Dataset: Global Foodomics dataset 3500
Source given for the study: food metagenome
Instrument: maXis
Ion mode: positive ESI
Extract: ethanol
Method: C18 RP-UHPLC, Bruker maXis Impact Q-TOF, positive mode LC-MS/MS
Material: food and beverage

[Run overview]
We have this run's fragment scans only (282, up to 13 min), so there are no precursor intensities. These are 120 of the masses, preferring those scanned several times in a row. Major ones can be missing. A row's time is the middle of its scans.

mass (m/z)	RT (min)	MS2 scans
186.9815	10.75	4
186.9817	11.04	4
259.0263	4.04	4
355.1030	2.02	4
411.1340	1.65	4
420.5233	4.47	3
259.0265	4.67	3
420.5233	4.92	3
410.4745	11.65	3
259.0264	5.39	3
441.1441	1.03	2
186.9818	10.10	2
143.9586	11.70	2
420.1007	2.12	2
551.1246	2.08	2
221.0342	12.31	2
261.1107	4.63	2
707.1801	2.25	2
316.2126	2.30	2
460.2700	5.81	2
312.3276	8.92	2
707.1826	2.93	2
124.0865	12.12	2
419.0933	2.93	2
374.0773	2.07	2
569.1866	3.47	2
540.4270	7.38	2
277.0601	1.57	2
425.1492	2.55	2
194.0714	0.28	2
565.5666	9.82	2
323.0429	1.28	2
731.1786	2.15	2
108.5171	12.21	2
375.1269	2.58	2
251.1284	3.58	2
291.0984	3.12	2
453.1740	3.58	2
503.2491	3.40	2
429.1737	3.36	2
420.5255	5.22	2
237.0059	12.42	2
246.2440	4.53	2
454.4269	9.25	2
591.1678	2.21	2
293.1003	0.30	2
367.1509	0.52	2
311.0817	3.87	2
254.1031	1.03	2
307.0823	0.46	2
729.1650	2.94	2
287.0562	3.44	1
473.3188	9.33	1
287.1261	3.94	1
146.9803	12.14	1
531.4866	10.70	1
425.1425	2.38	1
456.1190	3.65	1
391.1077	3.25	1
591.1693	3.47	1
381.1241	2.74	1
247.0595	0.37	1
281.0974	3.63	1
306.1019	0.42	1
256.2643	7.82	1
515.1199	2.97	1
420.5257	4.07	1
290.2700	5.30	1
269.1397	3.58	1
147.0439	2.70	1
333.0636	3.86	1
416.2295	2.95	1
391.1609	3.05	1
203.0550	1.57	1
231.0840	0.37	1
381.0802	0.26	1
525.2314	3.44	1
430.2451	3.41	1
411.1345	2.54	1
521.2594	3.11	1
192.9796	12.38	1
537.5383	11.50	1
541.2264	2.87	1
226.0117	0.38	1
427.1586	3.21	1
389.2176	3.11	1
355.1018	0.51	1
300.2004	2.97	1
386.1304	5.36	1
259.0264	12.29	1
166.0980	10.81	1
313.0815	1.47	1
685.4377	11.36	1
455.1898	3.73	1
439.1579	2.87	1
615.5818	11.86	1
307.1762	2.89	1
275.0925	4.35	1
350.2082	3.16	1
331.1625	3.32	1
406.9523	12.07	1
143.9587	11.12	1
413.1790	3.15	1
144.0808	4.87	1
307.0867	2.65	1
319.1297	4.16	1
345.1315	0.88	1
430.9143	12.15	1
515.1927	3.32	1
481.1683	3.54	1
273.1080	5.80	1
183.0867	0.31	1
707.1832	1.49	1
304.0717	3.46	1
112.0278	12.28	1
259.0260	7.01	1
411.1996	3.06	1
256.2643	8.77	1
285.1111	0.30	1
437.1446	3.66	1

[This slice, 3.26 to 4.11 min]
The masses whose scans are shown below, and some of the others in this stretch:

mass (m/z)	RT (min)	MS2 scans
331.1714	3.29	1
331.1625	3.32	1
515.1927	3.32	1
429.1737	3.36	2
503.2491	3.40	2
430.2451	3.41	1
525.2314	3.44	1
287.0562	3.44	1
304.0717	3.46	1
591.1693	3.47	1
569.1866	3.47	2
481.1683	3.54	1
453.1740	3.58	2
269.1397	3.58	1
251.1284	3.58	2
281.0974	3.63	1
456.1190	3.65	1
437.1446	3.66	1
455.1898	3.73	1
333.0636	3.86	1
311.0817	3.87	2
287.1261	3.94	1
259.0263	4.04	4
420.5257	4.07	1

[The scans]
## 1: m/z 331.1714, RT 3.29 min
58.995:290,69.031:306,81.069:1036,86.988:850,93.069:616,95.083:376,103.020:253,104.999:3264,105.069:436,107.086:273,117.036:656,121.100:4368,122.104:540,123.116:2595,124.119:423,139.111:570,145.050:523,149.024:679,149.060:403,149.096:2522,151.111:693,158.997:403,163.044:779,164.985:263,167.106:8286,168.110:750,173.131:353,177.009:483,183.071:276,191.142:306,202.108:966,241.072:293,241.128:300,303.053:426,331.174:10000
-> C14H28NaO7+; most likely C14H28O7 as [M+Na]+. No structure assigned. Another ion of the same compound would help confirm this.
Peak formulas, by exact mass:
m/z 81.069 C6H9+
m/z 93.069 C7H9+
m/z 123.116 C9H15+
m/z 139.111 C9H15O+
m/z 149.060 C9H9O2+
m/z 149.096 C10H13O+
m/z 151.111 C10H15O+
m/z 167.106 C10H15O2+
m/z 173.131 C13H17+
m/z 331.174 C14H28NaO7+ (precursor)

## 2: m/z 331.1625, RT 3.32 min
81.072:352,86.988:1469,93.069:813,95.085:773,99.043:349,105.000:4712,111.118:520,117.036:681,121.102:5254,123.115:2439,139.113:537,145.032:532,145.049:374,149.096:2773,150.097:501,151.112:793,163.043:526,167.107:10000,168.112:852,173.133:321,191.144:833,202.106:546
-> Fragments with one fitting formula: 151.112 C10H15O+, 149.096 C10H13O+, 139.113 C9H15O+, 121.102 C9H13+, 95.085 C7H11+. No formula scored well. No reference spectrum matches.

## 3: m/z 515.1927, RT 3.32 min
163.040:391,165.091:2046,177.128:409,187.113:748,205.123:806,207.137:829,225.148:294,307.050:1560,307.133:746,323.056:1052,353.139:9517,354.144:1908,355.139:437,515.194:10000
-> Tentative composition C22H36NaO10S+.
Peak formulas, by exact mass:
m/z 163.040 C9H7O3+
m/z 165.091 C10H13O2+
m/z 177.128 C12H17O+
m/z 205.123 C13H17O2+
m/z 207.137 C13H19O2+
m/z 307.050 C11H15O8S+
m/z 307.133 C15H24NaO3S+
m/z 323.056 C13H16NaO6S+ loss of C9H20O4
m/z 353.139 C16H26NaO5S+ loss of C6H10O5
m/z 355.139 C17H23O8+
m/z 515.194 C22H36NaO10S+ (precursor)

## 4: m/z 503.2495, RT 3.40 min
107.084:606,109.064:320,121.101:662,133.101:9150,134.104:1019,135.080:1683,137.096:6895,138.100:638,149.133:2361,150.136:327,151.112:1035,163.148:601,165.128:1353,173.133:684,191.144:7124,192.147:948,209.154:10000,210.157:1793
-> [M+H]+ of C24H38O11; a weak lead is CC1=C(C=CC(C)OC2OC(COC3OCC(O)C(O)C3O)C(O)C(O)C2O)C(C)(C)CC(=O)C1 or something close to it. Class: Fatty Acyls.
Peak formulas, by exact mass:
m/z 121.101 C9H13+
m/z 133.101 C10H13+
m/z 135.080 C9H11O+
m/z 137.096 C9H13O+
m/z 149.133 C11H17+
m/z 151.112 C10H15O+
m/z 163.148 C12H19+
m/z 165.128 C11H17O+
m/z 173.133 C13H17+
m/z 191.144 C13H19O+
m/z 209.154 C13H21O2+
Chance of each structure for C24H38O11 [M+H]+:
CC1=C(C=CC(C)OC2OC(COC3OCC(O)C(O)C3O)C(O)C(O)C2O)C(C)(C)CC(=O)C1: 0.25
CC1=CC(=O)CC(C)(C)C1C=CC(C)OC1OC(COC2OC(CO)C(O)C2O)C(O)C(O)C1O: 0.07
CC1=C(C=CC(C)OC2OC(CO)C(O)C(O)C2OC2OCC(O)(CO)C2O)C(C)(C)CC(=O)C1: 0.05
3-Oxo-alpha-ionol 9-[apiosyl-(1->6)-glucoside], CC1=CC(=O)CC(C)(C)C1C=CC(C)OC1OC(COC2OCC(O)(CO)C2O)C(O)C(O)C1O: 0.03
other: 0.60

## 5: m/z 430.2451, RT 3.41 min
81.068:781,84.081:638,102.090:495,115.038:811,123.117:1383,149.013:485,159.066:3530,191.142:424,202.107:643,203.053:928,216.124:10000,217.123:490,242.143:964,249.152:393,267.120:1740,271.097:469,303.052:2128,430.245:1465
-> Likely COC(=O)CCC(=O)OCCN1C(C)(C)CC(OC(=O)CCC(=O)OC)CC1(C)C (C21H35NO8, [M+H]+).
Peak formulas, by exact mass:
m/z 84.081 C5H10N+ tetrahydropyridinium (piperidine type)
m/z 115.038 C5H7O3+ (*C(=O)CCC(=O)OC)
m/z 123.117 C9H15+
m/z 159.066 C7H11O4+ (*CCOC(=O)CCC(=O)OC)
m/z 191.142 C13H19O+
m/z 202.107 C9H16NO4+
m/z 216.124 C10H18NO4+
m/z 217.123 C14H17O2+
m/z 430.245 C21H36NO8+ (precursor)
Chance of each structure for C21H35NO8 [M+H]+:
COC(=O)CCC(=O)OCCN1C(C)(C)CC(OC(=O)CCC(=O)OC)CC1(C)C: 0.75
other: 0.25

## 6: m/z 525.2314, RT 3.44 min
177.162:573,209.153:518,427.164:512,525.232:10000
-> Appears at about the same time as scan 4, and the two masses fit one molecule, C24H38O11, as [M+H]+ there and [M+Na]+ here. The ion is then C24H38NaO11+.
Peak formulas, by exact mass:
m/z 209.153 C13H21O2+
m/z 525.232 C24H38NaO11+ (precursor)
Chance of each structure for C24H38O11 [M+Na]+:
CC(=O)C=CC1=C(C)CC(OC2OC(COC3OCC(O)(CO)C3O)C(O)C(O)C2O)CC1(C)C: 0.09
Eriojaposide A, CC1=CC(=O)CC(C)(C)C1C=CC(C)OC1OC(COC2OCC(O)C(O)C2O)C(O)C(O)C1O: 0.08
CC(=O)C=CC1=C(C)C(OC2OC(COC3OC(CO)C(O)C3O)C(O)C(O)C2O)CCC1(C)C: 0.03
other: 0.80

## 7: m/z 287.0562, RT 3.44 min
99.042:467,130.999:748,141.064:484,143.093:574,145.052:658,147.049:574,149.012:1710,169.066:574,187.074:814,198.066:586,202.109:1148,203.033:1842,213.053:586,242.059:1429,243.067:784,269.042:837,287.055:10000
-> Ion formula C15H11O6+; adduct and structure open. A better scan would help confirm this.

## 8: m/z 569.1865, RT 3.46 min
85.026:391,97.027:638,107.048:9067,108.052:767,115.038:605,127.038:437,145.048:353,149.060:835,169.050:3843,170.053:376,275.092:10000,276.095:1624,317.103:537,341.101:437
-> C26H33O14+; most likely C26H32O14 as [M+H]+. No structure assigned. Class: Flavonoids.
Peak formulas, by exact mass:
m/z 107.048 C7H7O+
m/z 115.038 C5H7O3+
m/z 127.038 C6H7O3+
m/z 149.060 C9H9O2+
m/z 169.050 C8H9O4+
m/z 275.092 C15H15O5+
m/z 317.103 C17H17O6+
m/z 341.101 C19H17O6+

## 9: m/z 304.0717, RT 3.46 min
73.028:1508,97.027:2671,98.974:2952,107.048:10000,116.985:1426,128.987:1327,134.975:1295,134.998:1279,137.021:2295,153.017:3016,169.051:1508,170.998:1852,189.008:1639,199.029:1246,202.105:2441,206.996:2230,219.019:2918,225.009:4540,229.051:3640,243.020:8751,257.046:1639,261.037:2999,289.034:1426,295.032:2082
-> Likely calcium adduct ion: CaC10H18NO7+.

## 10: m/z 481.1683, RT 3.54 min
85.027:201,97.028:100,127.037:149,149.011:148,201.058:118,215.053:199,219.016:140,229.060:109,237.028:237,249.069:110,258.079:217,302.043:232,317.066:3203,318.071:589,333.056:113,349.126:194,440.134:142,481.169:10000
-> Ion formula C21H30NaO11+; adduct and structure open. A better scan would help confirm this.

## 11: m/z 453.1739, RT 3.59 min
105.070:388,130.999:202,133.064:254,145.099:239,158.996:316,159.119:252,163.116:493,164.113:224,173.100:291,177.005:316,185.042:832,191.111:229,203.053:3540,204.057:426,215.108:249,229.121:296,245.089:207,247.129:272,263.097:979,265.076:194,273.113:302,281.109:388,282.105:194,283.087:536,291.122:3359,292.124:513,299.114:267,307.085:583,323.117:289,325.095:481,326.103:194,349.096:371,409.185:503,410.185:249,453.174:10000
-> C20H30NaO10+; most likely C20H30O10 as [M+Na]+. No structure assigned.
Peak formulas, by exact mass:
m/z 105.070 C8H9+
m/z 133.064 C9H9O+
m/z 185.042 C6H10NaO5+
m/z 203.053 C6H12NaO6+
m/z 229.121 C15H17O2+
m/z 247.129 C13H20NaO3+
m/z 291.122 C16H19O5+
m/z 409.185 C19H30NaO8+ loss of CO2
m/z 453.174 C20H30NaO10+ (precursor)

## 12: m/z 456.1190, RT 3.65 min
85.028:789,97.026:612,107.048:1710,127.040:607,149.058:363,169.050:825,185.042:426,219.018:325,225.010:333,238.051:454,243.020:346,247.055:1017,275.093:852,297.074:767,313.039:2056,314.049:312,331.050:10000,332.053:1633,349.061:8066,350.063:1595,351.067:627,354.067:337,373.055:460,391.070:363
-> Fragments with one fitting formula: 127.040 C6H7O3+, 85.028 C4H5O2+. No formula scored well. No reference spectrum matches.

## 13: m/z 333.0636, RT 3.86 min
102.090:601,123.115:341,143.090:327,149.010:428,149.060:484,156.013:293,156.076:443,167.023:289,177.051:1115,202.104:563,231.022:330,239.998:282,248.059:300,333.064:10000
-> Likely Sulfadimethoxine, COc1cc(NS(=O)(=O)c2ccc(N)cc2)nc(OC)n1 (C12H14N4O4S, [M+Na]+). Class: Benzene and substituted derivatives. Another ion of the same compound would help confirm this.
Peak formulas, by exact mass:
m/z 149.060 C9H9O2+ loss of C3H5N4NaO2S
m/z 177.051 C8H10NaO3+ loss of C4H4N4OS
m/z 231.022 C11H7N2O2S+
m/z 248.059 C10H13N2NaO2S+•
m/z 333.064 C12H14N4NaO4S+ (precursor)

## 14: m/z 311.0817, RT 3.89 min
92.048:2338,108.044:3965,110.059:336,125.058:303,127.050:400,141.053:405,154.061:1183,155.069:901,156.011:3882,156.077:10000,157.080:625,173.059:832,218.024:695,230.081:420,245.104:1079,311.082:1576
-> Comes out with scan 13, and together they fit one molecule, C12H14N4O4S, as [M+Na]+ there and [M+H]+ here. Likely Sulfadimethoxine, COc1cc(NS(=O)(=O)c2ccc(N)cc2)nc(OC)n1 (C12H14N4O4S, [M+H]+). Class: Benzene and substituted derivatives.
Peak formulas, by exact mass:
m/z 108.044 C6H6NO+
m/z 127.050 C5H7N2O2+ loss of C7H8N2O2S
m/z 154.061 C6H8N3O2+ (*Nc1cc(OC)nc(OC)n1)
m/z 156.011 C6H6NO2S+ (*S(=O)(=O)c1ccc(N)cc1)
m/z 156.077 C6H10N3O2+ (*Nc1cc(OC)nc(OC)n1)
m/z 218.024 C6H8N3O4S+ (*S(=O)(=O)Nc1cc(OC)nc(OC)n1)
m/z 245.104 C12H13N4O2+ loss of H2O2S
m/z 311.082 C12H15N4O4S+ (precursor)
Chance of each structure for C12H14N4O4S [M+H]+:
Sulfadimethoxine, COc1cc(NS(=O)(=O)c2ccc(N)cc2)nc(OC)n1: 0.79
sulphamoprine, COc1cc(OC)nc(NS(=O)(=O)c2ccc(N)cc2)n1: 0.09
Sulfadoxine, COc1ncnc(NS(=O)(=O)c2ccc(N)cc2)c1OC: 0.05
other: 0.07

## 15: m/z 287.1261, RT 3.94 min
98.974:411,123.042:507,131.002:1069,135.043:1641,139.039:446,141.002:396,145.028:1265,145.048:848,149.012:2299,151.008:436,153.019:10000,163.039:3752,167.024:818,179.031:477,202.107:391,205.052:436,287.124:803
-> Likely calcium adduct ion: CaC9H24N2O4Na+.

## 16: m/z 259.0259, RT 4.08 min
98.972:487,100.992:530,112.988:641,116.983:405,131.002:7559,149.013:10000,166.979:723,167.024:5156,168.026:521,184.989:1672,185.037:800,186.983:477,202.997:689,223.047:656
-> Reads as metal adduct ion.

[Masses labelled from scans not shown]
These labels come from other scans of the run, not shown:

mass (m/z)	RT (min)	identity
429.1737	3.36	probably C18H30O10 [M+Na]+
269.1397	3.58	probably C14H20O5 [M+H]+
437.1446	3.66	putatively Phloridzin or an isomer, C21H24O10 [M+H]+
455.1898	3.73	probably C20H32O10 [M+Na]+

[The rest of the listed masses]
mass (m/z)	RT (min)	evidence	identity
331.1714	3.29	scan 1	probably C14H28O7 [M+Na]+
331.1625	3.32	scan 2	unknown
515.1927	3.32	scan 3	tentatively C22H36NaO10S+
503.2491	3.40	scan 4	tentatively CC1=C(C=CC(C)OC2OC(COC3OCC(O)C(O)C3O)C(O)C(O)C2O)C(C)(C)CC(=O)C1 or an isomer, C24H38O11 [M+H]+
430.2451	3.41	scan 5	likely COC(=O)CCC(=O)OCCN1C(C)(C)CC(OC(=O)CCC(=O)OC)CC1(C)C, C21H35NO8 [M+H]+, usually a lab contaminant
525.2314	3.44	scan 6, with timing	probably [M+Na]+ of the molecule that gives 503.2491 (C24H38O11)
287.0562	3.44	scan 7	probably C15H11O6+
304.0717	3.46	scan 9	probably a calcium adduct ion
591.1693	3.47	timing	probably [M+Na]+ of the molecule that gives 569.1866 (C26H32O14)
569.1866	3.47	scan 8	probably C26H32O14 [M+H]+
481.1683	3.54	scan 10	probably C21H30NaO11+
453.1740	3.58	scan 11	probably C20H30O10 [M+Na]+
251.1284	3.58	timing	probably [M+H-H2O]+ of the molecule that gives 269.1397 (C14H20O5)
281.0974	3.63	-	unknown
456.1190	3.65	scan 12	unknown
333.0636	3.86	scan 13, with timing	probably [M+Na]+ of the molecule that gives 311.0817 (likely Sulfadimethoxine), often an added standard
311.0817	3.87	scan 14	likely Sulfadimethoxine, C12H14N4O4S [M+H]+, often an added standard
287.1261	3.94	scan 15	probably a calcium adduct ion
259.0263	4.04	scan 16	probably a metal adduct ion
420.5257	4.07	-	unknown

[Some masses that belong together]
- At 3.40 min, 2 masses probably come from one molecule, tentatively CC1=C(C=CC(C)OC2OC(COC3OCC(O)C(O)C3O)C(O)C(O)C2O)C(C)(C)CC(=O)C1 or an isomer (C24H38O11): 503.2491 [M+H]+ and 525.2314 [M+Na]+.
- At 3.47 min, 2 masses probably come from one molecule, C26H32O14: 569.1866 [M+H]+ and 591.1693 [M+Na]+.
- At 3.58 min, 2 masses probably come from one molecule, C14H20O5: 269.1397 [M+H]+ and 251.1284 [M+H-H2O]+.
- At 3.87 min, 2 masses probably come from one molecule, likely Sulfadimethoxine (C12H14N4O4S), often an added standard: 311.0817 [M+H]+ and 333.0636 [M+Na]+.